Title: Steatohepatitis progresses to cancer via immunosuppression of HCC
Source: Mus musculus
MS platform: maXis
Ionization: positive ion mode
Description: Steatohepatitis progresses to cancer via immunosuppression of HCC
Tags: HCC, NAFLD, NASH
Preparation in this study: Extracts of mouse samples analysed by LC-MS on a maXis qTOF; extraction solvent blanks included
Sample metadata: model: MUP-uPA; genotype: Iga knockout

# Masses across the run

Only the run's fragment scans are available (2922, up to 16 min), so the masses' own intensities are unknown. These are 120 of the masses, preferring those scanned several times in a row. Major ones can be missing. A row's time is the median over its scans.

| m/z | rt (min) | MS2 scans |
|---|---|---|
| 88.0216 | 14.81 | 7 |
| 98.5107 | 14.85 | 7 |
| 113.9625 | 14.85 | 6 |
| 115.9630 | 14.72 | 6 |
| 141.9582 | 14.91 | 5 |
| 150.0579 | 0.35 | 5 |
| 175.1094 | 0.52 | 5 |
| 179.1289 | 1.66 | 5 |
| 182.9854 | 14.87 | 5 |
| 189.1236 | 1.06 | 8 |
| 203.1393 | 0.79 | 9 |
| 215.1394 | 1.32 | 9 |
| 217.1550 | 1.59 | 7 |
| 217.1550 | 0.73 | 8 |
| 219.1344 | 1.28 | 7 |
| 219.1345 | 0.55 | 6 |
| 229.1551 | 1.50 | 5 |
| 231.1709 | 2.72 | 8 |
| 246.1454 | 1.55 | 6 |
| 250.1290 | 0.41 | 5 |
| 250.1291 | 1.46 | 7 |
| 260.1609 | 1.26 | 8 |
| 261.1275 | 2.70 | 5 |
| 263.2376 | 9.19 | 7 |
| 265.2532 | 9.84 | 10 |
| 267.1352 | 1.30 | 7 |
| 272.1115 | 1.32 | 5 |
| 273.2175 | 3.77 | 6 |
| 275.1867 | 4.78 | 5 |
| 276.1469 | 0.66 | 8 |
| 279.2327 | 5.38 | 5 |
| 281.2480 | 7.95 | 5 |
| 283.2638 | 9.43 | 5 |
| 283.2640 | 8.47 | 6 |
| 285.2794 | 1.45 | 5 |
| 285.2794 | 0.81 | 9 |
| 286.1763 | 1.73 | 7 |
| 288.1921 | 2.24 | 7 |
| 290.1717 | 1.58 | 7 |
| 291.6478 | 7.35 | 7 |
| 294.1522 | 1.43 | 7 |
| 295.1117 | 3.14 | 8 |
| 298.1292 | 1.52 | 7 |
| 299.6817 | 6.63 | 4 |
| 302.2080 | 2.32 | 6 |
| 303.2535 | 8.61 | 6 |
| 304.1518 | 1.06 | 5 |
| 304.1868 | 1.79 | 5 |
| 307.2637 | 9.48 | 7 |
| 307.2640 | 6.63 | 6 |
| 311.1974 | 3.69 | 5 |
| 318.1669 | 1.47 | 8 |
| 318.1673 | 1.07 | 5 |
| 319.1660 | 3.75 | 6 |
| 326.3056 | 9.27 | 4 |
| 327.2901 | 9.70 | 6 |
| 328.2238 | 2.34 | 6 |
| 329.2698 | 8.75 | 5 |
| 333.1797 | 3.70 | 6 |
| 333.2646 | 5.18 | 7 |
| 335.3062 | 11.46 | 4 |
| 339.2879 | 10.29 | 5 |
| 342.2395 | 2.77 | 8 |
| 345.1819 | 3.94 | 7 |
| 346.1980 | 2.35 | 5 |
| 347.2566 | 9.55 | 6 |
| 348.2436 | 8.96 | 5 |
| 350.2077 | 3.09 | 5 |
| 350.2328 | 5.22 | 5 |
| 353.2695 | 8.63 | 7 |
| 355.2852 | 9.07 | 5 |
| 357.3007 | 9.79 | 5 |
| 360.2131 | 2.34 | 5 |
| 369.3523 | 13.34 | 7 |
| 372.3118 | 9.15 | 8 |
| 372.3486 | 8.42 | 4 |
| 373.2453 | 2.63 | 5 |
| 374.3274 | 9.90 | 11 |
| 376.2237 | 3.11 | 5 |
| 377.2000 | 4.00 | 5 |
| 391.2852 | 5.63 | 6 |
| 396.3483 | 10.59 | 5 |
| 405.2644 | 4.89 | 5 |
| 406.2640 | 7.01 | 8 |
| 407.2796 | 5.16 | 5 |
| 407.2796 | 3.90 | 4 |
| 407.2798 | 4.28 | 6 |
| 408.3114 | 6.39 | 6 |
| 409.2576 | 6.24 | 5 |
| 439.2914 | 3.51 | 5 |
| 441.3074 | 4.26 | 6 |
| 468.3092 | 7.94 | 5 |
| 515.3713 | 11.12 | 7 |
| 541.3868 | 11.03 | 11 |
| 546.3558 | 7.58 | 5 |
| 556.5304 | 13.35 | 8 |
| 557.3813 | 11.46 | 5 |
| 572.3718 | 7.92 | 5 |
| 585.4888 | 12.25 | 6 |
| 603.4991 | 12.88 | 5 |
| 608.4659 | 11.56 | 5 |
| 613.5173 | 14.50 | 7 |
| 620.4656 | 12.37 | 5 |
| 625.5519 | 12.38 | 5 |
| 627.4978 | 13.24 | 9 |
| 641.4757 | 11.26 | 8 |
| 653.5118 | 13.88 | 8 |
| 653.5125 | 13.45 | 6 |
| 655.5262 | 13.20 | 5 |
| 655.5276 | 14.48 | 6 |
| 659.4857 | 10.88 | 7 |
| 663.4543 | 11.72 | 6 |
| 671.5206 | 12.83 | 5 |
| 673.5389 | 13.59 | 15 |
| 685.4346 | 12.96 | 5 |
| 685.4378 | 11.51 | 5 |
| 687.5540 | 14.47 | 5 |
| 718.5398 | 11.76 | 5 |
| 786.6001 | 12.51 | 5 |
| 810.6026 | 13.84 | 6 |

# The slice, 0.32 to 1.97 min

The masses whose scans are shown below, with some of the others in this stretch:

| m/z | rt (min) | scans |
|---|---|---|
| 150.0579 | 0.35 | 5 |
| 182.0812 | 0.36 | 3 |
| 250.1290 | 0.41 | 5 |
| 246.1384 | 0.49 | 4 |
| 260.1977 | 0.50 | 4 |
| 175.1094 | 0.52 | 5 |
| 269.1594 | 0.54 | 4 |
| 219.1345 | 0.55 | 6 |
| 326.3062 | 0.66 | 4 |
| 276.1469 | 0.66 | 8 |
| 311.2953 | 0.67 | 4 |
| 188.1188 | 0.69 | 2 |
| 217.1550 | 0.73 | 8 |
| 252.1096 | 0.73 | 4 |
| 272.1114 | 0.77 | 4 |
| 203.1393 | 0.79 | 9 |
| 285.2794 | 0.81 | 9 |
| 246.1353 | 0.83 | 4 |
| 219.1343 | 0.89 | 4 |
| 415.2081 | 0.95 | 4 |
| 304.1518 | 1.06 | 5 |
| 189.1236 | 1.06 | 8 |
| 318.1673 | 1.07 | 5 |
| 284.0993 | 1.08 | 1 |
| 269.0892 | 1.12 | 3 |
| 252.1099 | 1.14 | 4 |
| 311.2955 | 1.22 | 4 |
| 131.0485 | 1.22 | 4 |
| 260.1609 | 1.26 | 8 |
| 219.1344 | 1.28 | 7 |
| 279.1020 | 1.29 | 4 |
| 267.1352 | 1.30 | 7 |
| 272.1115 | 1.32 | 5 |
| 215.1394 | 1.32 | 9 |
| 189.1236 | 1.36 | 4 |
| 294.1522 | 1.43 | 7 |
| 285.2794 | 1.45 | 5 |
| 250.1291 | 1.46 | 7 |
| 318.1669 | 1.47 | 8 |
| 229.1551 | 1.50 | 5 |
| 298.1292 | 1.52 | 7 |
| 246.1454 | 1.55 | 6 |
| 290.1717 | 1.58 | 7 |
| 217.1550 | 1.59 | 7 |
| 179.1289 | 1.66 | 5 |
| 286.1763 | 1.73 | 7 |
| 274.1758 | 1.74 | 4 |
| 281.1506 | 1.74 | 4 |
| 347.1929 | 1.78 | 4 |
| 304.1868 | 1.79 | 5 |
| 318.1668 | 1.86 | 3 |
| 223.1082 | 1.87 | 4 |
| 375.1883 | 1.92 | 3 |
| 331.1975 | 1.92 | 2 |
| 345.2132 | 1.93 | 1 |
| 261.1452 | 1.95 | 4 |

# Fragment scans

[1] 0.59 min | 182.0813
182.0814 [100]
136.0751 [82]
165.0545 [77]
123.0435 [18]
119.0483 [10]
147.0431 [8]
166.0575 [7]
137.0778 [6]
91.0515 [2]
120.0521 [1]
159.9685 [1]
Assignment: Neutral formula C9H11NO3 ([M+H]+); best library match Tyrosine, SMILES NC(Cc1ccc(O)cc1)C(=O)O.
Peak formulas, by exact mass: 119.0483 C8H7O+ (loss of CH5NO2); 123.0435 C7H7O2+ (loss of C2H5NO); 136.0751 C8H10NO+ (loss of CH2O2); 147.0431 C9H7O2+ (loss of H2O + NH3); 165.0545 C9H9O3+ (loss of NH3); 182.0814 precursor

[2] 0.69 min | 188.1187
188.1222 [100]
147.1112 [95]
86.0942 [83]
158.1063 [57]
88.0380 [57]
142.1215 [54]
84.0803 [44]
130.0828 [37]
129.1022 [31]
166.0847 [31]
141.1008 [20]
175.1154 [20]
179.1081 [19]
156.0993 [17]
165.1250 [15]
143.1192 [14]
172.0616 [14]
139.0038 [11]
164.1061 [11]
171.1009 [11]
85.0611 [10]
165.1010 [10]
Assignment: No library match. Formula: undetermined. Small ions: 84.0803 C5H10N+. Commonly read as 84.0803 (lysine or pipecolate immonium), though other structures fit.

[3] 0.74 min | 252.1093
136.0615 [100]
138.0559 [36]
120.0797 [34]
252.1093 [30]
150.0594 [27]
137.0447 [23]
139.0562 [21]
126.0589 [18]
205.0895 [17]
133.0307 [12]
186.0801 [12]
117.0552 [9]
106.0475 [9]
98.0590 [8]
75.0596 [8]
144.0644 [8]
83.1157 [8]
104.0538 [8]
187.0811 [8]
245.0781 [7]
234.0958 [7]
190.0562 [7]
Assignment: Ion formula C10H14N5O3+; adduct and structure open.
Structure candidates for C10H13N5O3 [M+H]+, most likely first: cordycepin, Nc1ncnc2c1ncn2C1OC(CO)CC1O: 0.13; 5'-deoxyadenosine, CC1OC(n2cnc3c(N)ncnc32)C(O)C1O: 0.07; Deoxyadenosine, Nc1ncnc2c1ncn2C1CC(O)C(CO)O1: 0.06; Oxetanocin A, Nc1ncnc2c1ncn2C1OC(CO)C1CO: 0.05; none of these: 0.69
Peak formulas, by exact mass: 98.0590 C5H8NO+ (loss of C5H6N4O2); 117.0552 C5H9O3+ (loss of C5H5N5); 120.0797 C8H10N+ (loss of C2H4N4O3); 136.0615 C5H6N5+ (loss of C5H8O3); 137.0447 C5H5N4O+ (loss of C5H9NO2); 144.0644 C6H10NO3+ (loss of C4H4N4); 252.1093 precursor

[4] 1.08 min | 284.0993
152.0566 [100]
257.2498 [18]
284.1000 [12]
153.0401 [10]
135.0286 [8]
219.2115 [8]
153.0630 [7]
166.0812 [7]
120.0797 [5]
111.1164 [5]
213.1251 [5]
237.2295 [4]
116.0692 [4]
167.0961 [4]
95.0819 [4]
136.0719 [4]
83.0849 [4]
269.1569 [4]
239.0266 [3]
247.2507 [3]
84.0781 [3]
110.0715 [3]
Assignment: Ion formula C10H14N5O5+; adduct and structure open.
Peak formulas, by exact mass: 120.0797 C8H10N+ (loss of C2H4N4O5); 135.0286 C4H7O5+ (loss of C6H7N5); 152.0566 C5H6N5O+ (loss of C5H8O4); 153.0401 C5H5N4O2+ (loss of C5H9NO3); 284.1000 precursor

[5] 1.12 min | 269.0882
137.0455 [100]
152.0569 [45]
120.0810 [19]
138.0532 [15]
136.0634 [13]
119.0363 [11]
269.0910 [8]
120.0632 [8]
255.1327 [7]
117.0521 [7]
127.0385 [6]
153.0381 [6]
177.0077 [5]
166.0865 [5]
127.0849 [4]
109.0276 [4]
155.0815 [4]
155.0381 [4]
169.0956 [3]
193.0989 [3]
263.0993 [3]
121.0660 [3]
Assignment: Ion C10H13N4O5+, likely [M+H]+ of C10H12N4O5; structure open.
Structure candidates for C10H12N4O5 [M+H]+, most likely first: Allopurinol riboside, OCC1OC(n2ncc3c(O)ncnc32)C(O)C1O: 0.26; Inosine, O=c1nc[nH]c2c1ncn2C1OC(CO)C(O)C1O: 0.03; none of these: 0.71
Peak formulas, by exact mass: 109.0276 C6H5O2+ (loss of C4H8N4O3); 119.0363 C7H5NO+•; 120.0810 C8H10N+ (loss of C2H3N3O5); 127.0385 C6H7O3+ (loss of C4H6N4O2); 136.0634 C7H8N2O+•; 137.0455 C5H5N4O+ (loss of C5H8O4); 138.0532 C5H6N4O+•; 152.0569 C7H8N2O2+•; 155.0815 C7H11N2O2+ (loss of C3H2N2O3); 166.0865 C9H12NO2+ (loss of CHN3O3)

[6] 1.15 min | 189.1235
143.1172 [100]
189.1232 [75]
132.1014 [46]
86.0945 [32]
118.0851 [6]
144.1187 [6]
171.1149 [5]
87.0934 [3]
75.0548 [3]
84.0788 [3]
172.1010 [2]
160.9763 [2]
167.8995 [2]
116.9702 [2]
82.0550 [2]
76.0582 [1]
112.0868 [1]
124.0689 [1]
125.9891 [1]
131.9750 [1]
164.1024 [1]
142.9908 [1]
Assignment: C8H16N2O3, seen as [M+H]+. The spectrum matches Gly-Leu, O=C(CN)NC(CC(C)C)C(=O)O (MSI level 2). The isomer Gly-Ile (CCC(C)C(N=C(O)CN)C(=O)O) fits about as well.
Peak formulas, by exact mass: 132.1014 C6H14NO2+ (loss of C2H3NO); 143.1172 C7H15N2O+ (loss of CH2O2); 189.1232 precursor

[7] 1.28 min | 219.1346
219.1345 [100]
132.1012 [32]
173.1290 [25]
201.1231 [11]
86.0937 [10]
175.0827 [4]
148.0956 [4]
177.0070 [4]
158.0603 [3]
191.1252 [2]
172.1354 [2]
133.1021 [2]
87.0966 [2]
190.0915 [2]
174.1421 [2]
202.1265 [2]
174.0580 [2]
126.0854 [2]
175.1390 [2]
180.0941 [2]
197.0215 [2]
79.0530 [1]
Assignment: Ion C9H19N2O4+, likely [M+H]+ of C9H18N2O4; structure open. Class: Carboxylic acids and derivatives.
Structure candidates for C9H18N2O4 [M+H]+, most likely first: Serylleucine, CC(C)CC(NC(=O)C(N)CO)C(=O)O: 0.20; CC(C)CC(NC(=O)C(O)CN)C(=O)O: 0.10; none of these: 0.70
Peak formulas, by exact mass: 132.1012 C6H14NO2+ (loss of C3H5NO2); 148.0956 C6H14NO3+ (loss of C3H5NO); 173.1290 C8H17N2O2+ (loss of CH2O2); 201.1231 C9H17N2O3+ (loss of H2O); 219.1345 precursor

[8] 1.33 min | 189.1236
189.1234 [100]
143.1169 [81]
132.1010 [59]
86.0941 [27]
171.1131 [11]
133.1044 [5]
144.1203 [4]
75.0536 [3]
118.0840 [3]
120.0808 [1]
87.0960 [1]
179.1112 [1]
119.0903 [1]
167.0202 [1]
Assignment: Ion formula C8H17N2O3+; adduct and structure open. Class: Carboxylic acids and derivatives.
Peak formulas, by exact mass: 132.1010 C6H14NO2+ (loss of C2H3NO); 143.1169 C7H15N2O+ (loss of CH2O2); 171.1131 C8H15N2O2+ (loss of H2O); 189.1234 precursor

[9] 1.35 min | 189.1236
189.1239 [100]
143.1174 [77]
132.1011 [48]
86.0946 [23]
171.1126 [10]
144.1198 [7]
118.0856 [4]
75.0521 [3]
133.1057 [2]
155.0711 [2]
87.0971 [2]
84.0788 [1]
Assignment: Ion formula C8H17N2O3+; adduct and structure open.
Peak formulas, by exact mass: 118.0856 C5H12NO2+ (loss of C3H5NO); 132.1011 C6H14NO2+ (loss of C2H3NO); 143.1174 C7H15N2O+ (loss of CH2O2); 171.1126 C8H15N2O2+ (loss of H2O); 189.1239 precursor

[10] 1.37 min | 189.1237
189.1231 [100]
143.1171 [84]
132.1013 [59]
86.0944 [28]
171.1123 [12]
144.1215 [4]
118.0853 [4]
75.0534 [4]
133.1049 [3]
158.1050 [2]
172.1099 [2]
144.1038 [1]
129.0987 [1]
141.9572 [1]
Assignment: Ion formula C8H17N2O3+; adduct and structure open. Class: Carboxylic acids and derivatives. Possibly formed in the source.
Peak formulas, by exact mass: 118.0853 C5H12NO2+ (loss of C3H5NO); 132.1013 C6H14NO2+ (loss of C2H3NO); 143.1171 C7H15N2O+ (loss of CH2O2); 171.1123 C8H15N2O2+ (loss of H2O); 189.1231 precursor

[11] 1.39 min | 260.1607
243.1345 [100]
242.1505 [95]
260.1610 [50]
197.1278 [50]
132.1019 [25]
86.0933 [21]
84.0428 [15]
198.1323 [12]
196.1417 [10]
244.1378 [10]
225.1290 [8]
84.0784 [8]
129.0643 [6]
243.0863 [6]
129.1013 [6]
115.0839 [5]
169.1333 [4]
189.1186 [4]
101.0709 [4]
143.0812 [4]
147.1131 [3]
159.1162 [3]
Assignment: Ion C11H22N3O4+, likely [M+H]+ of C11H21N3O4; structure open.
Structure candidates for C11H21N3O4 [M+H]+, most likely first: Gln-Ile, CCC(C)C(NC(=O)C(N)CCC(N)=O)C(=O)O: 0.10; Gln-Leu, CC(C)CC(NC(=O)C(N)CCC(N)=O)C(=O)O: 0.06; none of these: 0.84
Peak formulas, by exact mass: 129.1013 C6H13N2O+ (loss of C5H9NO3); 132.1019 C6H14NO2+ (loss of C5H8N2O2); 169.1333 C9H17N2O+ (loss of C2H5NO3); 197.1278 C10H17N2O2+ (loss of CH5NO2); 242.1505 C11H20N3O3+ (loss of H2O); 243.1345 C11H19N2O4+ (loss of NH3); 260.1610 precursor

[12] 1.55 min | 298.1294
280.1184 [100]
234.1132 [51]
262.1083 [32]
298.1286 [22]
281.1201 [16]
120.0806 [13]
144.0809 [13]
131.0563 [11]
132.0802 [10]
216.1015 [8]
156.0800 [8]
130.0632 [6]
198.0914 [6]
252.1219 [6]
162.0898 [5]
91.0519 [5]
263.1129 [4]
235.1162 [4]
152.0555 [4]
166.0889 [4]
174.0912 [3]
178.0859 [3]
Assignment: Ion C14H20NO6+, likely [M+H]+ of C14H19NO6; structure open. Class: Carboxylic acids and derivatives.
Structure candidates for C14H19NO6 [M+H]+, most likely first: O=C(O)C(Cc1ccccc1)NCC1(O)OCC(O)C1O: 0.24; O=C(O)C(Cc1ccccc1)NCC(=O)C(O)C(O)CO: 0.19; none of these: 0.57
Peak formulas, by exact mass: 120.0806 C8H10N+ (loss of C6H10O6); 132.0802 C9H10N+ (loss of C5H10O6); 144.0809 C10H10N+ (loss of C4H10O6); 152.0555 C4H10NO5+ (loss of C10H10O); 156.0800 C11H10N+; 198.0914 C13H12NO+; 216.1015 C13H14NO2+; 252.1219 C13H18NO4+ (loss of CH2O2); 280.1184 C14H18NO5+ (loss of H2O)

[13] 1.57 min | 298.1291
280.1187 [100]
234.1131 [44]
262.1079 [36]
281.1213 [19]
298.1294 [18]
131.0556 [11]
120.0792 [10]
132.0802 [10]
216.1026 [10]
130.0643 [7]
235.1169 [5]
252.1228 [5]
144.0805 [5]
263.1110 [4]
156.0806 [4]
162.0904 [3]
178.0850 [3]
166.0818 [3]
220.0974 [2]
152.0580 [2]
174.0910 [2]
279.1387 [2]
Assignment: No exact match. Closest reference: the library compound, O=CC(NC(Cc1ccccc1)C(=O)O)C(O)C(O)C(O)CO ([M+H]+ 328.1391), shifted by -30.0106 (-CH2O). Likely C14H19NO6, observed as [M+H]+. The formula is firmer than the structure.
Peak formulas, by exact mass: 130.0643 C9H8N+ (loss of C5H12O6); 132.0802 C9H10N+ (loss of C5H10O6); 144.0805 C10H10N+ (loss of C4H10O6); 156.0806 C11H10N+; 162.0904 C10H12NO+ (loss of C4H8O5); 174.0910 C11H12NO+ (loss of C3H8O5); 178.0850 C10H12NO2+ (loss of C4H8O4); 220.0974 C12H14NO3+ (loss of C2H6O3); 234.1131 C13H16NO3+ (loss of CH2O2 + H2O); 252.1228 C13H18NO4+ (loss of CH2O2); 262.1079 C14H16NO4+ (loss of 2 H2O); 280.1187 C14H18NO5+ (loss of H2O); 298.1294 precursor

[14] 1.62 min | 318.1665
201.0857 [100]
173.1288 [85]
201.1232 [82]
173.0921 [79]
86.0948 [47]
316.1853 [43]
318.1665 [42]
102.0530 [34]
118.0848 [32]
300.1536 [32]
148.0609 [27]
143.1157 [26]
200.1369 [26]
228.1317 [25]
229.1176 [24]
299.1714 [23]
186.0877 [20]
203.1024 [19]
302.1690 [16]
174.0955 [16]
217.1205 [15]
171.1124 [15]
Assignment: Ion C13H24N3O6+, likely [M+H]+ of C13H23N3O6; structure open.
Peak formulas, by exact mass: 148.0609 C5H10NO4+ (loss of C8H14N2O2); 171.1124 C8H15N2O2+ (loss of C5H9NO4); 173.0921 C7H13N2O3+ (loss of C6H11NO3); 173.1288 C8H17N2O2+ (loss of C5H7NO4); 186.0877 C7H12N3O3+ (loss of C6H12O3); 201.0857 C8H13N2O4+ (loss of C5H11NO2); 201.1232 C9H17N2O3+ (loss of C4H7NO3); 203.1024 C8H15N2O4+ (loss of C5H9NO2); 217.1205 C12H15N3O+•; 229.1176 C10H17N2O4+ (loss of C3H7NO2); 318.1665 precursor

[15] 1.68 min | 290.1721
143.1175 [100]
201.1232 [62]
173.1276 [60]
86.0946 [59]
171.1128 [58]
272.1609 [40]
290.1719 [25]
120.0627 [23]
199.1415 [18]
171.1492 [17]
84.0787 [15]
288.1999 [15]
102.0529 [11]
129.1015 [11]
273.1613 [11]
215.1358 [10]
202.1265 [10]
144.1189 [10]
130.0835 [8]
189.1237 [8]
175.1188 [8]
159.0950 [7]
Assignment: Ion C12H24N3O5+, likely [M+H]+ of C12H23N3O5; structure open.
Peak formulas, by exact mass: 129.1015 C6H13N2O+ (loss of C6H11NO4); 143.1175 C7H15N2O+ (loss of C5H9NO4); 171.1128 C8H15N2O2+ (loss of C4H9NO3); 171.1492 C9H19N2O+ (loss of C3H5NO4); 173.1276 C8H17N2O2+ (loss of C4H7NO3); 189.1237 C8H17N2O3+ (loss of C4H7NO2); 201.1232 C9H17N2O3+ (loss of C3H7NO2); 272.1609 C12H22N3O4+ (loss of H2O); 290.1719 precursor

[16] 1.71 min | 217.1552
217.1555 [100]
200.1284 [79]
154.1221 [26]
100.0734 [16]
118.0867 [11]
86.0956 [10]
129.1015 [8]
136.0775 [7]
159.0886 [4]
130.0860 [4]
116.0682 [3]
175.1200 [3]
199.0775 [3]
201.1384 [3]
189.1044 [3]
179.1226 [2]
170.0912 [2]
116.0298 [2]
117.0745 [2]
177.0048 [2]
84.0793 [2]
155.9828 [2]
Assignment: Ion C10H21N2O3+, likely [M+H]+ of C10H20N2O3; structure open. Class: Carboxylic acids and derivatives.
Structure candidates for C10H20N2O3 [M+H]+, most likely first: 2-(5-aminopentanoylamino)-3-methylbutanoic acid, CC(C)C(NC(=O)CCCCN)C(=O)O: 0.34; none of these: 0.66
Peak formulas, by exact mass: 86.0956 C5H12N+ (loss of C5H9NO3); 118.0867 C5H12NO2+ (loss of C5H9NO); 129.1015 C6H13N2O+ (loss of C4H8O2); 130.0860 C6H12NO2+ (loss of C4H9NO); 154.1221 C9H16NO+ (loss of CH5NO2); 200.1284 C10H18NO3+ (loss of NH3); 217.1555 precursor

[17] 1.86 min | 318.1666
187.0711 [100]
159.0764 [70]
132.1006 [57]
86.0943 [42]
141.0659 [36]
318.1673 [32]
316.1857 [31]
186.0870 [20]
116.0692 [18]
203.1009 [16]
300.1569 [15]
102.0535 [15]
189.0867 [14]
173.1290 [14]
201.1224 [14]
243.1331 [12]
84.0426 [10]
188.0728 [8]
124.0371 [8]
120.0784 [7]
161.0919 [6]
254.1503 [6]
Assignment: Ion C13H24N3O6+, likely [M+H]+ of C13H23N3O6; structure open. Class: Carboxylic acids and derivatives.
Structure candidates for C13H23N3O6 [M+H]+, most likely first: Gly-Glu-Leu, CC(C)CC(NC(=O)C(CCC(=O)O)NC(=O)CN)C(=O)O: 0.32; Gly-Glu-Ile, CCC(C)C(NC(=O)C(CCC(=O)O)NC(=O)CN)C(=O)O: 0.09; none of these: 0.59
Peak formulas, by exact mass: 141.0659 C6H9N2O2+ (loss of C7H15NO4); 159.0764 C6H11N2O3+ (loss of C7H13NO3); 161.0919 C6H13N2O3+ (loss of C7H11NO3); 173.1290 C8H17N2O2+ (loss of C5H7NO4); 186.0870 C7H12N3O3+ (loss of C6H12O3); 187.0711 C7H11N2O4+ (loss of C6H13NO2); 189.0867 C7H13N2O4+ (loss of C6H11NO2); 201.1224 C9H17N2O3+ (loss of C4H7NO3); 243.1331 C11H19N2O4+ (loss of C2H5NO2); 254.1503 C12H20N3O3+ (loss of CH2O2 + H2O); 318.1673 precursor

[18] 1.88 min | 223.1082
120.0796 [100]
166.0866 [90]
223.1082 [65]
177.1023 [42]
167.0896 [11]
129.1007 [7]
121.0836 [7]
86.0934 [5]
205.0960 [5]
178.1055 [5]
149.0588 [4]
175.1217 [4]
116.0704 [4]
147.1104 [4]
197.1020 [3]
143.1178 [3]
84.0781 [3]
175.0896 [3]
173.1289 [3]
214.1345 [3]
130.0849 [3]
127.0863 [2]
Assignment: Putatively Glycyl-L-phenylalanine (C11H14N2O3, [M+H]+): NCC(=O)NC(Cc1ccccc1)C(=O)O. Belongs to Organic acids and derivatives / Carboxylic acids and derivatives.
Peak formulas, by exact mass: 120.0796 C8H10N+ phenylalanine immonium; 149.0588 C9H9O2+ from *C(Cc1ccccc1)C(=O)O; 166.0866 C9H12NO2+ from *NC(Cc1ccccc1)C(=O)O; 177.1023 C10H13N2O+ (loss of CH2O2); 205.0960 C11H13N2O2+ (loss of H2O); 223.1082 precursor

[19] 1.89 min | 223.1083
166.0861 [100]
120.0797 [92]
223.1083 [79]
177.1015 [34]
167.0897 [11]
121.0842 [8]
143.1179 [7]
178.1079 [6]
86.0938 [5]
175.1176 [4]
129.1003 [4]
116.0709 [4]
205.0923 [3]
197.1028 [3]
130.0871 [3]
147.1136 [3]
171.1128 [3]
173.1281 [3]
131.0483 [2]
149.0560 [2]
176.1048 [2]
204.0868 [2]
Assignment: [M+H]+, C11H14N2O3, C(=O)(O)C(Cc1ccccc1)NC(=O)CN, Glycyl-L-phenylalanine [level 2]. (Organic acids and derivatives / Carboxylic acids and derivatives).
Peak formulas, by exact mass: 120.0797 C8H10N+ phenylalanine immonium; 131.0483 C9H7O+ (loss of C2H8N2O2); 166.0861 C9H12NO2+ from *NC(Cc1ccccc1)C(=O)O; 177.1015 C10H13N2O+ (loss of CH2O2); 223.1083 precursor

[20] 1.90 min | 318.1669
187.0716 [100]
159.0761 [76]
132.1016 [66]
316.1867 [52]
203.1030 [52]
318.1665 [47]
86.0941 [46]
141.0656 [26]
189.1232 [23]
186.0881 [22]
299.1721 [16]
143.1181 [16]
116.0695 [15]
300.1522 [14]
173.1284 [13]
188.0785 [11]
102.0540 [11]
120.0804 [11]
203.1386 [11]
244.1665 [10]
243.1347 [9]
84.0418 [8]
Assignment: Ion C13H24N3O6+, likely [M+H]+ of C13H23N3O6; structure open.
Peak formulas, by exact mass: 102.0540 C4H8NO2+; 116.0695 C5H10NO2+; 120.0804 C8H10N+ (loss of C5H14N2O6); 132.1016 C6H14NO2+ (loss of C7H10N2O4); 141.0656 C6H9N2O2+ (loss of C7H15NO4); 143.1181 C7H15N2O+ (loss of C6H9NO5); 159.0761 C6H11N2O3+ (loss of C7H13NO3); 173.1284 C8H17N2O2+ (loss of C5H7NO4); 187.0716 C7H11N2O4+ (loss of C6H13NO2); 189.1232 C8H17N2O3+ (loss of C5H7NO3); 203.1030 C8H15N2O4+ (loss of C5H9NO2); 203.1386 C9H19N2O3+ (loss of C4H5NO3); 318.1665 precursor

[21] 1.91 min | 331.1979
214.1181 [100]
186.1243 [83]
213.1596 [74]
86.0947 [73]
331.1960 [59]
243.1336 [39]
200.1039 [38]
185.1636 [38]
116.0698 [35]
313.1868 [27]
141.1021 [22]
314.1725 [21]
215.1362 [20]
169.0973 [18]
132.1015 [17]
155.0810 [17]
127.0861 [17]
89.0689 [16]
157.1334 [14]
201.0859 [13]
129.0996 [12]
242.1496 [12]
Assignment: Ion C14H27N4O5+, likely [M+H]+ of C14H26N4O5; structure open.
Peak formulas, by exact mass: 116.0698 C5H10NO2+; 127.0861 C6H11N2O+; 132.1015 C6H14NO2+ (loss of C8H13N3O3); 141.1021 C7H13N2O+ (loss of C7H14N2O4); 155.0810 C7H11N2O2+ (loss of C7H16N2O3); 157.1334 C8H17N2O+ (loss of C6H10N2O4); 169.0973 C8H13N2O2+ (loss of C6H14N2O3); 185.1636 C10H21N2O+ (loss of C4H6N2O4); 186.1243 C8H16N3O2+ (loss of C6H11NO3); 201.0859 C8H13N2O4+ (loss of C6H14N2O); 213.1596 C11H21N2O2+ (loss of C3H6N2O3); 214.1181 C9H16N3O3+ (loss of C5H11NO2); 242.1496 C11H20N3O3+ (loss of C3H7NO2); 243.1336 C11H19N2O4+ (loss of C3H8N2O); 313.1868 C14H25N4O4+ (loss of H2O); 331.1960 precursor

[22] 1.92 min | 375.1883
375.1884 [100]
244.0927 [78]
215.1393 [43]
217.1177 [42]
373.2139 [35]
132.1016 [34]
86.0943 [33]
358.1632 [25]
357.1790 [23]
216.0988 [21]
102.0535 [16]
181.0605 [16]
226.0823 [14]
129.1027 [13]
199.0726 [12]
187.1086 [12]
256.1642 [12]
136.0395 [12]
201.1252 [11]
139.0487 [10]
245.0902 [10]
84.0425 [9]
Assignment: Ion C15H27N4O7+, likely [M+H]+ of C15H26N4O7; structure open.
Peak formulas, by exact mass: 129.1027 C6H13N2O+; 132.1016 C6H14NO2+; 136.0395 C7H6NO2+; 181.0605 C8H9N2O3+ (loss of C7H18N2O4); 201.1252 C12H15N3+•; 215.1393 C10H19N2O3+ (loss of C5H8N2O4); 217.1177 C9H17N2O4+ (loss of C6H10N2O3); 226.0823 C9H12N3O4+ (loss of C6H15NO3); 244.0927 C9H14N3O5+ (loss of C6H13NO2); 256.1642 C12H22N3O3+ (loss of C3H5NO4); 375.1884 precursor

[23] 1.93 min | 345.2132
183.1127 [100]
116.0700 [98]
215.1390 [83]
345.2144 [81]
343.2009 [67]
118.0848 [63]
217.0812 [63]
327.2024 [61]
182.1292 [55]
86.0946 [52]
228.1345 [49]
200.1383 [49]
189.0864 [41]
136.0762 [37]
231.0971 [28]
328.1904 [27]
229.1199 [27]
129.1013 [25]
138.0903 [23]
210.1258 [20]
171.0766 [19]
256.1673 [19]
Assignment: Ion formula probably C15H29N4O5+.
Peak formulas, by exact mass: 116.0700 C5H10NO2+; 129.1013 C6H13N2O+; 136.0762 C8H10NO+; 138.0903 C8H12NO+; 171.0766 C7H11N2O3+ (loss of C8H18N2O2); 182.1292 C9H16N3O+ (loss of C6H13NO4); 183.1127 C9H15N2O2+ (loss of C6H14N2O3); 189.0864 C7H13N2O4+ (loss of C8H16N2O); 200.1383 C9H18N3O2+ (loss of C6H11NO3); 215.1390 C10H19N2O3+ (loss of C5H10N2O2); 217.0812 C8H13N2O5+ (loss of C7H16N2); 228.1345 C10H18N3O3+ (loss of C5H11NO2); 229.1199 C13H15N3O+•; 231.0971 C9H15N2O5+ (loss of C6H14N2); 327.2024 C15H27N4O4+ (loss of H2O); 345.2144 precursor

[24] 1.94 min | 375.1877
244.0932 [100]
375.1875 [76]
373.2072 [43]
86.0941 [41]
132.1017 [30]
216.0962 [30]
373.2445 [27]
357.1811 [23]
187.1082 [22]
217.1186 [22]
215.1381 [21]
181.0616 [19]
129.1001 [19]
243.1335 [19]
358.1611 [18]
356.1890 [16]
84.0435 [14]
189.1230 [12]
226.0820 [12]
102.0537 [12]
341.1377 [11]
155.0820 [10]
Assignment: Ion C15H27N4O7+, likely [M+H]+ of C15H26N4O7; structure open.
Peak formulas, by exact mass: 84.0435 C4H6NO+; 132.1017 C6H14NO2+; 155.0820 C7H11N2O2+; 187.1082 C8H15N2O3+ (loss of C7H12N2O4); 189.1230 C8H17N2O3+ (loss of C7H10N2O4); 215.1381 C10H19N2O3+ (loss of C5H8N2O4); 217.1186 C9H17N2O4+ (loss of C6H10N2O3); 226.0820 C9H12N3O4+ (loss of C6H15NO3); 243.1335 C11H19N2O4+ (loss of C4H8N2O3); 244.0932 C9H14N3O5+ (loss of C6H13NO2); 358.1611 C15H24N3O7+ (loss of NH3); 375.1875 precursor

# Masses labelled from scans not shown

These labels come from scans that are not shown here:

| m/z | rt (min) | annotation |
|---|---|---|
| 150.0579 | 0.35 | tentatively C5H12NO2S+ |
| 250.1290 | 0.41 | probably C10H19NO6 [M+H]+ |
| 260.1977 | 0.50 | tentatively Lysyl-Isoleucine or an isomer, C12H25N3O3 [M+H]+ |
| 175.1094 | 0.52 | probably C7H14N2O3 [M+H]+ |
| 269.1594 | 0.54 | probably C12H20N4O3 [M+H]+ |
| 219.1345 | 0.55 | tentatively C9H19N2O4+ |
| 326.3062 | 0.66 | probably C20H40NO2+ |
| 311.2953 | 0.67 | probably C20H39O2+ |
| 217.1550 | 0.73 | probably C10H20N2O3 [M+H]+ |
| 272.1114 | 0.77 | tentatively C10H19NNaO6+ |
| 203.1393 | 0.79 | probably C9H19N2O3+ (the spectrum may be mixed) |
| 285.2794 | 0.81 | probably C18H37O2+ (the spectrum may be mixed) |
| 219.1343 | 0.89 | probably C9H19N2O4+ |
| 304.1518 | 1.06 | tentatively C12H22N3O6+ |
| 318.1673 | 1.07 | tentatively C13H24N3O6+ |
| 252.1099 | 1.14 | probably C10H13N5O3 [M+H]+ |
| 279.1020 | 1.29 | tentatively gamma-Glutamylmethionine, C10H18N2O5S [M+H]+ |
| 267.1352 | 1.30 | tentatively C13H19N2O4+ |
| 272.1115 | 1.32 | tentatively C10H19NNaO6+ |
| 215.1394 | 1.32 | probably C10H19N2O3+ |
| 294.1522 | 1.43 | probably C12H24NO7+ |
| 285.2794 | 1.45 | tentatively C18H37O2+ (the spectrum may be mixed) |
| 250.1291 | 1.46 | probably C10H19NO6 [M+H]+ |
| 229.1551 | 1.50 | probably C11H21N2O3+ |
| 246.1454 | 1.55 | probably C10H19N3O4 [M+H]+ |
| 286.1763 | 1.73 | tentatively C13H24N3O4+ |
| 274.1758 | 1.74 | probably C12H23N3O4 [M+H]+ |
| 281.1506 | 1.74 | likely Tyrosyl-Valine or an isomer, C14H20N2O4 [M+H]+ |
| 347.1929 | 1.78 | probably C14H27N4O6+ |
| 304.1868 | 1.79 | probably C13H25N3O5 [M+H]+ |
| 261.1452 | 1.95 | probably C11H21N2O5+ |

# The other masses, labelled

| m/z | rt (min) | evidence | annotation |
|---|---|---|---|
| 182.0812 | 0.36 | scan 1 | putatively Tyrosine, C9H11NO3 [M+H]+ |
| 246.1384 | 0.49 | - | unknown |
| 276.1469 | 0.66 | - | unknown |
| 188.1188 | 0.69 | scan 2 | unknown |
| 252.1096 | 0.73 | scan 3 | C10H14N5O3+ |
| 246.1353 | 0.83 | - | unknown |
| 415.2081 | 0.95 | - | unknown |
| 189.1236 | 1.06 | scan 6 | putatively Gly-Leu or an isomer, C8H16N2O3 [M+H]+ |
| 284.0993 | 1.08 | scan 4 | C10H14N5O5+ |
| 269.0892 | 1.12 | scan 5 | probably C10H12N4O5 [M+H]+ |
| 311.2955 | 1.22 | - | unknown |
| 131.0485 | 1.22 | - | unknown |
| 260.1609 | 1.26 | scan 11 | probably C11H21N3O4 [M+H]+ |
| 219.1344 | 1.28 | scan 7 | probably C9H18N2O4 [M+H]+ |
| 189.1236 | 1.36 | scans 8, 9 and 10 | C8H17N2O3+ |
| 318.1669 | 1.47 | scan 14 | probably C13H23N3O6 [M+H]+ |
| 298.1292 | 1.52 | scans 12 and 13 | probably C14H19NO6 [M+H]+ |
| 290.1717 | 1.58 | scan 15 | probably C12H23N3O5 [M+H]+ |
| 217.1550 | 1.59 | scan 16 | probably C10H20N2O3 [M+H]+ |
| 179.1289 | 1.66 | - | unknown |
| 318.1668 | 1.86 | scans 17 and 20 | probably C13H23N3O6 [M+H]+ |
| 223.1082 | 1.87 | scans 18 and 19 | putatively Glycyl-L-phenylalanine, C11H14N2O3 [M+H]+ |
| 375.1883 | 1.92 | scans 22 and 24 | probably C15H26N4O7 [M+H]+ |
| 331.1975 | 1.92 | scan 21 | probably C14H26N4O5 [M+H]+ |
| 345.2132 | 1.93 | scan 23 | tentatively C15H29N4O5+ |